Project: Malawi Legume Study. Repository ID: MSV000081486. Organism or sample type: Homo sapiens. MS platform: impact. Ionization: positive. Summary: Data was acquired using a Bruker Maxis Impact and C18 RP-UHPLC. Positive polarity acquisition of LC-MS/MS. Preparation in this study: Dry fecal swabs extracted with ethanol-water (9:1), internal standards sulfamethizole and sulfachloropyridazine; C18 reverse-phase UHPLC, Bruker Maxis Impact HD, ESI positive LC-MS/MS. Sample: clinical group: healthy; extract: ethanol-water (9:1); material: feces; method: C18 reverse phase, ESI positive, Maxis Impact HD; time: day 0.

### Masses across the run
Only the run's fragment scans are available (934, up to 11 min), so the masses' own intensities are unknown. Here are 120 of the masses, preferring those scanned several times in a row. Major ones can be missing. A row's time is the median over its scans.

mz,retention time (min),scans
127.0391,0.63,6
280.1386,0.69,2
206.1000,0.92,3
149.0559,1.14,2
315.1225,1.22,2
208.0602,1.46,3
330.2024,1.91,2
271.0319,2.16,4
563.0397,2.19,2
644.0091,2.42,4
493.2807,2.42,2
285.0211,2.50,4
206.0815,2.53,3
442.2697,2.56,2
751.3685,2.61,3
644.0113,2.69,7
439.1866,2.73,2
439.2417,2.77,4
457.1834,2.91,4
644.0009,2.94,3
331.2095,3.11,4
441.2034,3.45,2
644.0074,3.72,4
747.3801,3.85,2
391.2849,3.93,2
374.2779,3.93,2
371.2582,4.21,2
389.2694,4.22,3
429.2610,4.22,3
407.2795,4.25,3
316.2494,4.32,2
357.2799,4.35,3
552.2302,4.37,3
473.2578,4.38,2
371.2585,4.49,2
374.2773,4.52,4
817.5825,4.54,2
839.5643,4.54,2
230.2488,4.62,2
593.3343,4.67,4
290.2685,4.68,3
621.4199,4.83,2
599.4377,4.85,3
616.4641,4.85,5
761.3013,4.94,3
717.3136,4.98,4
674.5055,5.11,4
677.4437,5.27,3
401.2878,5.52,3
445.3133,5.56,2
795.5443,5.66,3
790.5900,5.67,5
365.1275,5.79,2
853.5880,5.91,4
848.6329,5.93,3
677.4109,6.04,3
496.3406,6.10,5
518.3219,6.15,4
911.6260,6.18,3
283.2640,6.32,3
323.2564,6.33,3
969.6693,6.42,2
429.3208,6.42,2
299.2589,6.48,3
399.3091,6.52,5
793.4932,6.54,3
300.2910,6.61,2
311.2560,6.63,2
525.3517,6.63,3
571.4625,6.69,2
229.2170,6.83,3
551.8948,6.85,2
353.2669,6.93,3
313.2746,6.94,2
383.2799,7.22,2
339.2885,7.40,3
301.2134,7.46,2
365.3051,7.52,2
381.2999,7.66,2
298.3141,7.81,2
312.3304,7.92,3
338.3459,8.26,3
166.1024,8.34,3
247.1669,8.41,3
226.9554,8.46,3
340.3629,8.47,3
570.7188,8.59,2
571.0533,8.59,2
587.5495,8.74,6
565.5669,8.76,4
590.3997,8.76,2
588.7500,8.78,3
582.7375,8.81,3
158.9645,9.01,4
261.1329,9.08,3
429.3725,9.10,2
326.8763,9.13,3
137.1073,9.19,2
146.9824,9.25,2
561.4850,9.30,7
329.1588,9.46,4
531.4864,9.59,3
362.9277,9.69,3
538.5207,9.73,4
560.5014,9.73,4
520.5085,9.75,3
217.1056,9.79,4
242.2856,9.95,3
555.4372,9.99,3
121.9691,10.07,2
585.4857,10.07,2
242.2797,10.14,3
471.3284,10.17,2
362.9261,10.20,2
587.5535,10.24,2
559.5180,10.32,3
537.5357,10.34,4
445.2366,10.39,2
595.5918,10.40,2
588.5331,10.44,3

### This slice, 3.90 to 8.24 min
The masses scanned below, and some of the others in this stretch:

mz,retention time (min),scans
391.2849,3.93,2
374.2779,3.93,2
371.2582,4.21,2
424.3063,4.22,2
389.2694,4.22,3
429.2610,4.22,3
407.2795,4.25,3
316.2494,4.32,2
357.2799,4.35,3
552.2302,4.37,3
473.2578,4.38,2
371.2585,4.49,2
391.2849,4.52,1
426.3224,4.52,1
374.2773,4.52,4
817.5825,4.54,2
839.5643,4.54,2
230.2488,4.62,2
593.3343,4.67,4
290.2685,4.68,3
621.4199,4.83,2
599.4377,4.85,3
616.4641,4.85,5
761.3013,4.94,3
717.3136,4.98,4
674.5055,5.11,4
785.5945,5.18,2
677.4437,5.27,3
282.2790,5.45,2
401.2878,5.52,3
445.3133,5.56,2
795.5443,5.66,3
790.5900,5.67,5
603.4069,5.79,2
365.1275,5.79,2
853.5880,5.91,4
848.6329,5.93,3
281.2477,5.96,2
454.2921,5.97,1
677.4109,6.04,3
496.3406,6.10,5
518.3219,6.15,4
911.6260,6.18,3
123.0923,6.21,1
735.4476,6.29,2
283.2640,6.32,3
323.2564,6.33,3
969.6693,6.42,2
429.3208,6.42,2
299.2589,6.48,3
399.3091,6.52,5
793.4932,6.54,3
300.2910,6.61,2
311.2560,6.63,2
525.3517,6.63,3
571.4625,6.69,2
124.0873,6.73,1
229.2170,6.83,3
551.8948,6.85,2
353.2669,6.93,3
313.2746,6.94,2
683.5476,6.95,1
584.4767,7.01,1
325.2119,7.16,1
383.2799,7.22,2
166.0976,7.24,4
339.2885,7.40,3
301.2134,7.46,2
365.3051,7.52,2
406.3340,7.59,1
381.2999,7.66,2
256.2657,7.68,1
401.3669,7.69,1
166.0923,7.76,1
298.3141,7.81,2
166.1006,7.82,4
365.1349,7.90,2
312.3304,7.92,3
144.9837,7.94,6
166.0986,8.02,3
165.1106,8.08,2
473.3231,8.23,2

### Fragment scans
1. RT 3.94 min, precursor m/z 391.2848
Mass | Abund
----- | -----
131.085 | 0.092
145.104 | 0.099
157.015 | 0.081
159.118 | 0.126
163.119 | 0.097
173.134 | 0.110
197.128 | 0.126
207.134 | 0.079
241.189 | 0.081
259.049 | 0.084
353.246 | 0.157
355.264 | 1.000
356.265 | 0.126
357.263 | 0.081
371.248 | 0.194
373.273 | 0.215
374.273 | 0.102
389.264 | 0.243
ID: The ion is C24H39O4+.
Peak formulas, by exact mass: 131.085 C10H11+; 159.118 C12H15+; 173.134 C13H17+; 355.264 C24H35O2+; 373.273 C24H37O3+

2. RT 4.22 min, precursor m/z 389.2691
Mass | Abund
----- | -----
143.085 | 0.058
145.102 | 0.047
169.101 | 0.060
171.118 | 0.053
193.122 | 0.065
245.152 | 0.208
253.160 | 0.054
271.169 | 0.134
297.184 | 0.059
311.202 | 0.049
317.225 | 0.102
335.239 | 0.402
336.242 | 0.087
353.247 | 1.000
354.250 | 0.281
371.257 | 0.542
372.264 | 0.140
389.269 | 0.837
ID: The ion is C24H37O4+.
Peak formulas, by exact mass: 143.085 C11H11+; 145.102 C11H13+; 169.101 C13H13+; 171.118 C13H15+; 193.122 C12H17O2+; 245.152 C16H21O2+; 271.169 C18H23O2+; 311.202 C21H27O2+; 317.225 C24H29+; 335.239 C24H31O+; 353.247 C24H33O2+; 371.257 C24H35O3+; 389.269 C24H37O4+ precursor

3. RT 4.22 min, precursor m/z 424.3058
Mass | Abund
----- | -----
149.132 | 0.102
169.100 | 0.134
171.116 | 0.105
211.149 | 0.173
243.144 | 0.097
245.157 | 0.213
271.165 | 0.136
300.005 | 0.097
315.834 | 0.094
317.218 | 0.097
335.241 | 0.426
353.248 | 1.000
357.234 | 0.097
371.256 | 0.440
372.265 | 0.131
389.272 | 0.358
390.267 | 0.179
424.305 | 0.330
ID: The ion is C24H42NO5+.
Peak formulas, by exact mass: 149.132 C11H17+; 171.116 C13H15+; 211.149 C16H19+; 353.248 C24H33O2+; 371.256 C24H35O3+; 389.272 C24H37O4+; 424.305 C24H42NO5+ precursor
Chance of each structure for C24H38O5 [M+NH4]+: 7-Ketodeoxycholic acid, CC(CCC(=O)O)C1CCC2C3C(=O)CC4CC(O)CCC4(C)C3CC(O)C12C 28%; 3beta,7alpha,12alpha-Trihydroxychol-5-en-24-oic Acid, CC(CCC(=O)O)C1CCC2C3C(O)C=C4CC(O)CCC4(C)C3CC(O)C12C 9%; not listed 63%

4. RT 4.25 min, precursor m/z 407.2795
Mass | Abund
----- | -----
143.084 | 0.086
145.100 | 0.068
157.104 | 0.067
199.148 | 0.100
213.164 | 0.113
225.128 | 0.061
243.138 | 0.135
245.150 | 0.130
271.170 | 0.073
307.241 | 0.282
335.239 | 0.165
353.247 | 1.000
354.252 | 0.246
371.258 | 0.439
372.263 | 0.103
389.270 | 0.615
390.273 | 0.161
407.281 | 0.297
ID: Level 3: C24H38O5 | [M+H]+ | 3-alpha-7-beta-12-keto or isomer | CC(CCC(=O)O)C1CCC2C3C(O)CC4CC(O)CCC4(C)C3CC(=O)C12C Alternative with the same formula: 7-Ketodeoxycholic acid (CC(CCC(=O)O)C1CCC2C3C(=O)CC4CC(O)CCC4(C)C3CC(O)C12C).
Peak formulas, by exact mass: 145.100 C11H13+; 199.148 C15H19+; 213.164 C16H21+; 307.241 C23H31+; 335.239 C24H31O+; 353.247 C24H33O2+; 371.258 C24H35O3+; 389.270 C24H37O4+; 407.281 C24H39O5+ precursor

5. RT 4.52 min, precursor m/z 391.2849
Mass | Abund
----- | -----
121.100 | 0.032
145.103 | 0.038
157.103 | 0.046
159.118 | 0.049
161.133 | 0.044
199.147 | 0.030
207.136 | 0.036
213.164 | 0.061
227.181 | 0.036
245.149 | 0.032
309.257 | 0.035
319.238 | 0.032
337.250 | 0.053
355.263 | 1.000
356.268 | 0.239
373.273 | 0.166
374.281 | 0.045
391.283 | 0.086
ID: The ion is C24H39O4+.
Peak formulas, by exact mass: 157.103 C12H13+; 159.118 C12H15+; 161.133 C12H17+; 213.164 C16H21+; 337.250 C24H33O+; 355.263 C24H35O2+; 373.273 C24H37O3+; 391.283 C24H39O4+ precursor

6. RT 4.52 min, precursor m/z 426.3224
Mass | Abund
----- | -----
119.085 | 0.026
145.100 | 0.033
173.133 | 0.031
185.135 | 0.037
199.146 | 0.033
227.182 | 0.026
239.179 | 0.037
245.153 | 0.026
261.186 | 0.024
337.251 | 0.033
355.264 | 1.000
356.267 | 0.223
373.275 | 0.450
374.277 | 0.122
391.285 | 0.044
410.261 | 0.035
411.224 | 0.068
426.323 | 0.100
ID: [M+NH4]+ of cholic acid (C24H40O5); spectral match. CC(CCC(=O)O)C1CCC2C3C(O)CC4CC(O)CCC4(C)C3CC(O)C12C Stereochemistry is not determined.
Peak formulas, by exact mass: 119.085 C9H11+; 173.133 C13H17+; 337.251 C24H33O+; 355.264 C24H35O2+; 373.275 C24H37O3+; 391.285 C24H39O4+; 426.323 C24H44NO5+ precursor

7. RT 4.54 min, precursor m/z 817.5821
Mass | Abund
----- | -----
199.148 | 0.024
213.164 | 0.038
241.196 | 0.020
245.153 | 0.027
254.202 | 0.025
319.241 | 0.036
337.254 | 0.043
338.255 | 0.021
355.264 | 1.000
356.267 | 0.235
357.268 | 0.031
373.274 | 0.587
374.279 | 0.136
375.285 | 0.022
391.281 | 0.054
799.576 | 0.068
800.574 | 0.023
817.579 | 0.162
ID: Appears at about the same time as scan 6, and together they fit one molecule, C24H40O5, as [M+NH4]+ there and [2M+H]+ here. The ion is then C48H81O10+.
Peak formulas, by exact mass: 337.254 C24H33O+; 355.264 C24H35O2+; 373.274 C24H37O3+; 799.576 C48H79O9+; 817.579 C48H81O10+ precursor

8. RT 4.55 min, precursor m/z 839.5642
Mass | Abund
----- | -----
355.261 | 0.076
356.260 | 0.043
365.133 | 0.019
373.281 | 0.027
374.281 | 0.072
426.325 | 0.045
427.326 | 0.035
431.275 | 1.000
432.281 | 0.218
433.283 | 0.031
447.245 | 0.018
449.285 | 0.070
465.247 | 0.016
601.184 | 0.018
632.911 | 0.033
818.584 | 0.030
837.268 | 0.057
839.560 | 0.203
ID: Appears at about the same time as scan 6, and the two masses fit one molecule, C24H40O5, as [M+NH4]+ there and [2M+Na]+ here. So this ion is probably C48H80NaO10+.

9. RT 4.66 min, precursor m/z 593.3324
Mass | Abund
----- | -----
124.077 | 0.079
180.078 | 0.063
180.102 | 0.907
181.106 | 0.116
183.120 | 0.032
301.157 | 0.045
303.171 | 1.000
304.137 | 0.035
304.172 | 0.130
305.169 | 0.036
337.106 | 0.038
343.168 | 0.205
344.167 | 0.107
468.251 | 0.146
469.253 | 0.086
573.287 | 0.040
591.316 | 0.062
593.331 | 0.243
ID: Likely formula C33H44N4O6 ([M+H]+, ion C33H45N4O6+). Likely class: Tetrapyrroles and derivatives.
Peak formulas, by exact mass: 124.077 C7H10NO+; 180.102 C10H14NO2+; 303.171 C17H23N2O3+; 344.167 C23H22NO2+; 469.253 C30H33N2O3+; 593.331 C33H45N4O6+ precursor
Chance of each structure for C33H44N4O6 [M+H]+: Urobilinogen, CCC1=C(C)C(Cc2[nH]c(Cc3[nH]c(CC4NC(=O)C(C)=C4CC)c(C)c3CCC(=O)O)c(CCC(=O)O)c2C)NC1=O 47%; CCC1=C(C)C(Cc2[nH]c(Cc3[nH]c(CC4NC(=O)C(CC)=C4C)c(C)c3CCC(=O)O)c(CCC(=O)O)c2C)NC1=O 14%; not listed 39%

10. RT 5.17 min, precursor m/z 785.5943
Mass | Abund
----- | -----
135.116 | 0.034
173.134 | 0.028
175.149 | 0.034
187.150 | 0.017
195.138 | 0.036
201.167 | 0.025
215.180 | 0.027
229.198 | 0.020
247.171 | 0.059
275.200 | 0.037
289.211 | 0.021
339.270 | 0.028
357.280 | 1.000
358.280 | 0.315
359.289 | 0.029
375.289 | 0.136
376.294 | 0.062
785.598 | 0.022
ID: The ion is C48H81O8+. Likely class: Steroids and steroid derivatives.
Peak formulas, by exact mass: 247.171 C16H23O2+; 357.280 C24H37O2+; 375.289 C24H39O3+; 785.598 C48H81O8+ precursor

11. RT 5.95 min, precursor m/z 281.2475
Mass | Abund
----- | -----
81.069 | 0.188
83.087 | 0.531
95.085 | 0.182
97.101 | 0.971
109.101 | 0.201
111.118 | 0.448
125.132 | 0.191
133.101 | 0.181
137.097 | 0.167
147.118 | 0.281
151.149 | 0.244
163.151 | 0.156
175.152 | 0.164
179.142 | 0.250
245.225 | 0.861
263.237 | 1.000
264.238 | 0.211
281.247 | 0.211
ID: Likely formula C18H32O2 ([M+H]+, ion C18H33O2+). Likely class: Fatty Acyls.
Peak formulas, by exact mass: 81.069 C6H9+; 83.087 C6H11+; 95.085 C7H11+; 97.101 C7H13+; 109.101 C8H13+; 111.118 C8H15+; 125.132 C9H17+; 133.101 C10H13+; 137.097 C9H13O+; 147.118 C11H15+; 151.149 C11H19+; 245.225 C18H29+; 263.237 C18H31O+; 281.247 C18H33O2+ precursor

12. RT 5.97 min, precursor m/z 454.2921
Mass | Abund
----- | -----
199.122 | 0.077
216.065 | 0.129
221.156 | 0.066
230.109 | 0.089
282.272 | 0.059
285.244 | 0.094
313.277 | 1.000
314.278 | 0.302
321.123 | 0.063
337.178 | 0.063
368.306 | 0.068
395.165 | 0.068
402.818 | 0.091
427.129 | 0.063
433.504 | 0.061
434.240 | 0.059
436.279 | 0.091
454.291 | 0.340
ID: Level 3: LPE 16:0 | C21H44NO7P | [M+H]+.
Peak formulas, by exact mass: 285.244 C17H33O3+; 337.178 C15H30O6P+; 454.291 C21H45NO7P+ precursor

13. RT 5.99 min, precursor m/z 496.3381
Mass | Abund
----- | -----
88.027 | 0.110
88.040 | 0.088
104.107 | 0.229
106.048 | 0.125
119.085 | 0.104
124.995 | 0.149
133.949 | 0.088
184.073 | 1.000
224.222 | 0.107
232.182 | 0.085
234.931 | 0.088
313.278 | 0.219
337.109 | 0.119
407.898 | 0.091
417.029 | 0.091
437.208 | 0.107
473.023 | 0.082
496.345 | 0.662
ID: [M+H]+ of LPC 16:0, C24H50NO7P (rule-based lipid annotation). The spectrum gives chain length, not branching or attachment site.
Peak formulas, by exact mass: 88.040 C3H6NO2+; 104.107 C5H14NO+; 119.085 C9H11+; 184.073 C5H15NO4P+; 496.345 C24H51NO7P+ precursor

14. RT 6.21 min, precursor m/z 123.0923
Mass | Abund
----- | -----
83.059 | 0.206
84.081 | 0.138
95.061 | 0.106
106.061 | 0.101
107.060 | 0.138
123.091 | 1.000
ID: Likely formula C7H10N2 ([M+H]+, ion C7H11N2+).
Peak formulas, by exact mass: 83.059 C4H7N2+; 84.081 C5H10N+; 95.061 C5H7N2+; 107.060 C6H7N2+; 123.091 C7H11N2+ precursor
Chance of each structure for C7H10N2 [M+H]+: 2-ethyl-5-methylpyrazine, CCc1cnc(C)cn1 26%; 2-Ethyl-3-methylpyrazine, 9CI, CCc1nccnc1C 3%; not listed 71%

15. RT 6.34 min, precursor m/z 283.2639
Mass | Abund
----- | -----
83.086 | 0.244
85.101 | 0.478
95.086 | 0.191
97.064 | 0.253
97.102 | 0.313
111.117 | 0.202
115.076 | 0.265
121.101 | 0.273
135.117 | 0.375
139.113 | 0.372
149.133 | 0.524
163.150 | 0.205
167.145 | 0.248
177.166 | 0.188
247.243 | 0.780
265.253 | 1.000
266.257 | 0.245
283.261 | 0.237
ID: The ion is C18H35O2+.
Peak formulas, by exact mass: 83.086 C6H11+; 85.101 C6H13+; 95.086 C7H11+; 97.064 C6H9O+; 97.102 C7H13+; 111.117 C8H15+; 115.076 C6H11O2+; 121.101 C9H13+; 135.117 C10H15+; 139.113 C9H15O+; 149.133 C11H17+; 247.243 C18H31+; 265.253 C18H33O+; 283.261 C18H35O2+ precursor

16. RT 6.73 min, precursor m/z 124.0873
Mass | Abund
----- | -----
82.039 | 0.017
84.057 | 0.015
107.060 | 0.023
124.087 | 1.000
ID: Likely formula C6H9N3 ([M+H]+, ion C6H10N3+).
Peak formulas, by exact mass: 82.039 C3H4N3+; 107.060 C6H7N2+; 124.087 C6H10N3+ precursor
Chance of each structure for C6H9N3 [M+H]+: benzene-1,3,5-triamine, Nc1cc(N)cc(N)c1 16%; benzene-1,2,4-triamine, Nc1ccc(N)c(N)c1 15%; not listed 69%

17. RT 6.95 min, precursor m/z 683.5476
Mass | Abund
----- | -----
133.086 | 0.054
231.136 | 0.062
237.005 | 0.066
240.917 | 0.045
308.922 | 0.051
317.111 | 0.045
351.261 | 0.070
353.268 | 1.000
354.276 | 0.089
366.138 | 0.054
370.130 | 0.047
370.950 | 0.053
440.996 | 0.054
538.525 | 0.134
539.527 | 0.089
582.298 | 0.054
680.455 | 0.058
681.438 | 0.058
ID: The ion is C38H76NaO8+. This scan alone may not settle the call.

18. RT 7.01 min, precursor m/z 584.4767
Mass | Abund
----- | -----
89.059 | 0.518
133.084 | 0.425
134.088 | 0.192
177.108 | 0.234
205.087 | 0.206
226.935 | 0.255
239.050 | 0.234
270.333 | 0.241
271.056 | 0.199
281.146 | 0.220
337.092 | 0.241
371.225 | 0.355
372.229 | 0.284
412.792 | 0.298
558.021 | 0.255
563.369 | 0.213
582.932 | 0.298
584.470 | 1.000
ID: Best ion formula, uncertain: C30H66NO9+.

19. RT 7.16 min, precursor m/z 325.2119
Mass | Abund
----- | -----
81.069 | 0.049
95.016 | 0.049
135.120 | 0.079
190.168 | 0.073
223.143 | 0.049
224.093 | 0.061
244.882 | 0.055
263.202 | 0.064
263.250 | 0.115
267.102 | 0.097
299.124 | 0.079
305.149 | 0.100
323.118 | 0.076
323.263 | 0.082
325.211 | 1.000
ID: Best ion formula, uncertain: C20H30NaO2+. Another ion of the same compound would help confirm this.

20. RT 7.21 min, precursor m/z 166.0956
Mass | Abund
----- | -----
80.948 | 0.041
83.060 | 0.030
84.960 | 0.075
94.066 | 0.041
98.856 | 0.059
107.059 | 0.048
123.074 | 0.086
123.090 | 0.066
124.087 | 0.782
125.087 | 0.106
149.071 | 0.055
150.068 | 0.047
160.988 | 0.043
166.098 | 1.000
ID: Tentative formulas, best first: C6H13N3NaO+, score 0.15.

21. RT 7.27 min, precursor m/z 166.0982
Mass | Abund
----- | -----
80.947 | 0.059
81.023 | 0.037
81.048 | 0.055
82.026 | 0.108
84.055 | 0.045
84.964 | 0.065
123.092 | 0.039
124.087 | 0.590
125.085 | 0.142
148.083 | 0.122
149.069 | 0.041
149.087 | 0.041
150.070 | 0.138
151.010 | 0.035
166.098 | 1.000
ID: Likely formula C8H11N3O ([M+H]+, ion C8H12N3O+). This scan alone may not settle the call.
Peak formulas, by exact mass: 84.055 C3H6N3+; 123.092 C7H11N2+; 124.087 C6H10N3+; 166.098 C8H12N3O+ precursor
Chance of each structure for C8H11N3O [M+H]+: N-(2,5-dimethylpyrimidin-4-yl)acetamide, CC(=O)Nc1nc(C)ncc1C (in silico) 7%; CC(=O)Nc1cnc(C)nc1C (in silico) 3%; CC(=O)Nc1nc(C)cnc1C (in silico) 3%; not listed 87%

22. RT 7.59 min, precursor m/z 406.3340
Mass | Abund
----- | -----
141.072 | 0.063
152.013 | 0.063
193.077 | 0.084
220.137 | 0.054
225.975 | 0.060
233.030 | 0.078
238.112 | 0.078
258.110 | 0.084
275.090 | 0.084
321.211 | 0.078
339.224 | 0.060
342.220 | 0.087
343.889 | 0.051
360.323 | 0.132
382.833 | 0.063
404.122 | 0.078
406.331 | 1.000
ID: Best ion formula, uncertain: C25H44NO3+. This scan alone may not settle the call.

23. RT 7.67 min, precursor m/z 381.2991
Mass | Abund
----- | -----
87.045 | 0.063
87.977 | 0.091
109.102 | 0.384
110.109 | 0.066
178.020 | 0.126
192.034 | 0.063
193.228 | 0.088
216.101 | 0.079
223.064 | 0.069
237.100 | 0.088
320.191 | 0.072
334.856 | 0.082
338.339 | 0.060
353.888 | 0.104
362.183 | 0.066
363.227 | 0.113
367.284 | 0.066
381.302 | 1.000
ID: Best ion formula, uncertain: C23H41O4+. This scan alone may not settle the call.

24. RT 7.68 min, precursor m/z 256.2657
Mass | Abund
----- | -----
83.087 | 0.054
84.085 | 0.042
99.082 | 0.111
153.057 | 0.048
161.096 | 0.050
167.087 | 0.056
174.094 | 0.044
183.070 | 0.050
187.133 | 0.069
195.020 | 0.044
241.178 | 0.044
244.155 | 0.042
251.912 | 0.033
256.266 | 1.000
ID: Best ion formula, uncertain: C16H34NO+. This scan alone may not settle the call.

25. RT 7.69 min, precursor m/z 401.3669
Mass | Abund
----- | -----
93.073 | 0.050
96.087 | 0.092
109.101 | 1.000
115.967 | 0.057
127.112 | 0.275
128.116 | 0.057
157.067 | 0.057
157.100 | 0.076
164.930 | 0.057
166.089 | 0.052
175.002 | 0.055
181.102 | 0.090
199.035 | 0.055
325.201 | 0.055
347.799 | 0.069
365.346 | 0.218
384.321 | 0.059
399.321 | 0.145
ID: Precursor loses 2 H2O to 365.346. Small ions: 109.101 C8H13+.

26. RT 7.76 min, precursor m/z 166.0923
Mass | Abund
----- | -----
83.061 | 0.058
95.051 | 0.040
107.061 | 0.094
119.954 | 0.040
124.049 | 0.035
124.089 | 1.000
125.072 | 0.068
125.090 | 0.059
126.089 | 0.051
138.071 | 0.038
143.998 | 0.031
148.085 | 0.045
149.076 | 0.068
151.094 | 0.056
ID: No annotation.

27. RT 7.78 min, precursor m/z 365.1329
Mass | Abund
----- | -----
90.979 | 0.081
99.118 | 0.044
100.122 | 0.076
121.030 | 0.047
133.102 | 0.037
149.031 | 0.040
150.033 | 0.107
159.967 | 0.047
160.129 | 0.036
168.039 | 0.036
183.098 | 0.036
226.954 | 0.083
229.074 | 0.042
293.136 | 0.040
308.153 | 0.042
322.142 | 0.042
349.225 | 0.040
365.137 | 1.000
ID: Small ions: 133.102 C10H13+, 99.118 C7H15+.

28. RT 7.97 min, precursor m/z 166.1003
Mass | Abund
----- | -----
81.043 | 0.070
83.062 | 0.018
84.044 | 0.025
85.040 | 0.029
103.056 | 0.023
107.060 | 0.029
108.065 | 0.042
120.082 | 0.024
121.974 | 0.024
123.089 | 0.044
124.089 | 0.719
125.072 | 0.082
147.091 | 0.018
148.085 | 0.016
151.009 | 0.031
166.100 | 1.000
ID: Precursor loses C2H2O to 124.089. Small ions: 125.072 C6H9N2O+.

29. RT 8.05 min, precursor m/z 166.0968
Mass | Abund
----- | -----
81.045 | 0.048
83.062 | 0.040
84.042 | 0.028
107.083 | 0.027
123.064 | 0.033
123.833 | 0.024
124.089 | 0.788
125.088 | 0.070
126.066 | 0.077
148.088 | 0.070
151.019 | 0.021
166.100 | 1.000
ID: Tentative formulas, best first: C8H12N3O+, score 0.77. Top candidate: [M+H]+ of C8H11N3O. Under C8H12N3O+: peaks explained: 148.088 C8H10N3+, 126.066 C5H8N3O+, 81.045 C4H5N2+.

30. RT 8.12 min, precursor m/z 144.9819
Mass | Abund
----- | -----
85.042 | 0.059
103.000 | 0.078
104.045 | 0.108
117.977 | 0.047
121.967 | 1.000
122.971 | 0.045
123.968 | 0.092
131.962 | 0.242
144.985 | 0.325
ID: Likely inorganic or metal-containing ion.

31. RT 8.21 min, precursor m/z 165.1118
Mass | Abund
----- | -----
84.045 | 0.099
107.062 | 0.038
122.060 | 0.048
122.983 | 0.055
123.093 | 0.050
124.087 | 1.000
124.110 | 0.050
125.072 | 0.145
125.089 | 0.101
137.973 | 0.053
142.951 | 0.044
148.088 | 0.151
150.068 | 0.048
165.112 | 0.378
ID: No confident match or formula.

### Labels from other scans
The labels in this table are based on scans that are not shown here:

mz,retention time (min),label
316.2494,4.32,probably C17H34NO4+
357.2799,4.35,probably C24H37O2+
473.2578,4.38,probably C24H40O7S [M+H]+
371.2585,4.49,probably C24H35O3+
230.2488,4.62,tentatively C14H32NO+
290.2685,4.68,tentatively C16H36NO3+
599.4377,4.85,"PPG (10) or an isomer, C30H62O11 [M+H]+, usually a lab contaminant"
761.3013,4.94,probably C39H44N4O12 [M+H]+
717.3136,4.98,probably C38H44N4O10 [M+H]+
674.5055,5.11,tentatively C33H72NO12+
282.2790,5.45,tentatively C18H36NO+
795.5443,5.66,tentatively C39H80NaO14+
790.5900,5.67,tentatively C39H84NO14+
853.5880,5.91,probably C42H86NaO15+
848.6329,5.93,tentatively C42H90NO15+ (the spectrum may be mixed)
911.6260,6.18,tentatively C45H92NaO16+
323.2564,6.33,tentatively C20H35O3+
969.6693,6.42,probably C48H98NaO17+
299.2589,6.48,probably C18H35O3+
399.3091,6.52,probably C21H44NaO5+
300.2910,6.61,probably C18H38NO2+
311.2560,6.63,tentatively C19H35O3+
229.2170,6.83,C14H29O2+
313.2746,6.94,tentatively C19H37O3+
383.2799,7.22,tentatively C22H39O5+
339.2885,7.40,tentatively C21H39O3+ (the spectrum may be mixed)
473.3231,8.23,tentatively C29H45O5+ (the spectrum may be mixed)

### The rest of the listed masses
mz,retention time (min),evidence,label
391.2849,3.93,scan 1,C24H39O4+
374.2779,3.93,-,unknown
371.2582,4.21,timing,probably [M+H-2H2O]+ of the molecule that gives 407.2795 (tentatively 3-alpha-7-beta-12-keto or an isomer)
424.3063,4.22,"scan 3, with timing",probably [M+NH4]+ of the molecule that gives 407.2795 (tentatively 3-alpha-7-beta-12-keto or an isomer)
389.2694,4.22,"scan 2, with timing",probably [M+H-H2O]+ of the molecule that gives 407.2795 (tentatively 3-alpha-7-beta-12-keto or an isomer)
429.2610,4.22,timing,probably [M+Na]+ of the molecule that gives 407.2795 (tentatively 3-alpha-7-beta-12-keto or an isomer)
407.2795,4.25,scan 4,"tentatively 3-alpha-7-beta-12-keto or an isomer, C24H38O5 [M+H]+"
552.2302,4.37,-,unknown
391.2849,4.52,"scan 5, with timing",probably [M+H-H2O]+ of the molecule that gives 426.3224 (putatively cholic acid)
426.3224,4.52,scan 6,"putatively cholic acid, C24H40O5 [M+NH4]+"
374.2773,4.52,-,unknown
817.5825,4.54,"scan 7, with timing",probably [2M+H]+ of the molecule that gives 426.3224 (putatively cholic acid)
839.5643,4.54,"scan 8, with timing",probably [2M+Na]+ of the molecule that gives 426.3224 (putatively cholic acid)
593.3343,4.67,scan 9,probably C33H44N4O6 [M+H]+
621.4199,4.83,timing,"probably [M+Na]+ of the molecule that gives 599.4377 (PPG (10) or an isomer), usually a lab contaminant"
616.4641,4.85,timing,"probably [M+NH4]+ of the molecule that gives 599.4377 (PPG (10) or an isomer), usually a lab contaminant"
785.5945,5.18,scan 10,C48H81O8+
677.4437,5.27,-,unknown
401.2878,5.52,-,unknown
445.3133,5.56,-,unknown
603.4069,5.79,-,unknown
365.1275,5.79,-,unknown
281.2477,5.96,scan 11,probably C18H32O2 [M+H]+
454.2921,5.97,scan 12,"LPE 16:0, C21H44NO7P [M+H]+"
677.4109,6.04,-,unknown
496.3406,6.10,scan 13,"LPC 16:0, C24H50NO7P [M+H]+"
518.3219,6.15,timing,probably [M+Na]+ of the molecule that gives 496.3406 (LPC 16:0)
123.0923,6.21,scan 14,probably C7H10N2 [M+H]+
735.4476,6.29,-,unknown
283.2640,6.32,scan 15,C18H35O2+
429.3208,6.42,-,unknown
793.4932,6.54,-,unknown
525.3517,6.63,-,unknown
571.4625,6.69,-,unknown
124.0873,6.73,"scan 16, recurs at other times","probably C6H9N3 [M+H]+ (perhaps background, or a peak's tail)"
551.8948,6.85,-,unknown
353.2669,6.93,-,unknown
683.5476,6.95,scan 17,probably C38H76NaO8+
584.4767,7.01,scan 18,tentatively C30H66NO9+
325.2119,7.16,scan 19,tentatively C20H30NaO2+
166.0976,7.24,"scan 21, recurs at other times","probably C8H11N3O [M+H]+ (perhaps background, or a peak's tail)"
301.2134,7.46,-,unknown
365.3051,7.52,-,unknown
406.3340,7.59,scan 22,tentatively C25H44NO3+
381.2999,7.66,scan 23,tentatively C23H41O4+
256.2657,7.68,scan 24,tentatively C16H34NO+
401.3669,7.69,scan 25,unknown
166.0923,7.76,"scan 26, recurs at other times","unknown (perhaps background, or a peak's tail)"
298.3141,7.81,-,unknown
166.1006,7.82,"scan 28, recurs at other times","unknown (perhaps background, or a peak's tail)"
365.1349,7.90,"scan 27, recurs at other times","unknown (perhaps background, or a peak's tail)"
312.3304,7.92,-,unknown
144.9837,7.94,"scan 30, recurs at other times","probably an inorganic or metal-containing ion (perhaps background, or a peak's tail)"
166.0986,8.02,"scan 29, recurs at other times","unknown (perhaps background, or a peak's tail)"
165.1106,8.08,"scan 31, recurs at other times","unknown (perhaps background, or a peak's tail)"

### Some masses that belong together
- At 4.25 min, 5 masses probably come from one molecule, tentatively 3-alpha-7-beta-12-keto or an isomer (C24H38O5): 407.2795 [M+H]+, 429.2610 [M+Na]+, 424.3063 [M+NH4]+, 389.2694 [M+H-H2O]+ and 371.2582 [M+H-2H2O]+.
- At 4.52 min, 4 masses probably come from one molecule, putatively cholic acid (C24H40O5): 426.3224 [M+NH4]+, 391.2849 [M+H-H2O]+, 817.5825 [2M+H]+ and 839.5643 [2M+Na]+.
- At 4.85 min, 3 masses probably come from one molecule, PPG (10) or an isomer (C30H62O11), usually a lab contaminant: 599.4377 [M+H]+, 621.4199 [M+Na]+ and 616.4641 [M+NH4]+.
- At 6.10 min, 2 masses probably come from one molecule, LPC 16:0 (C24H50NO7P): 496.3406 [M+H]+ and 518.3219 [M+Na]+.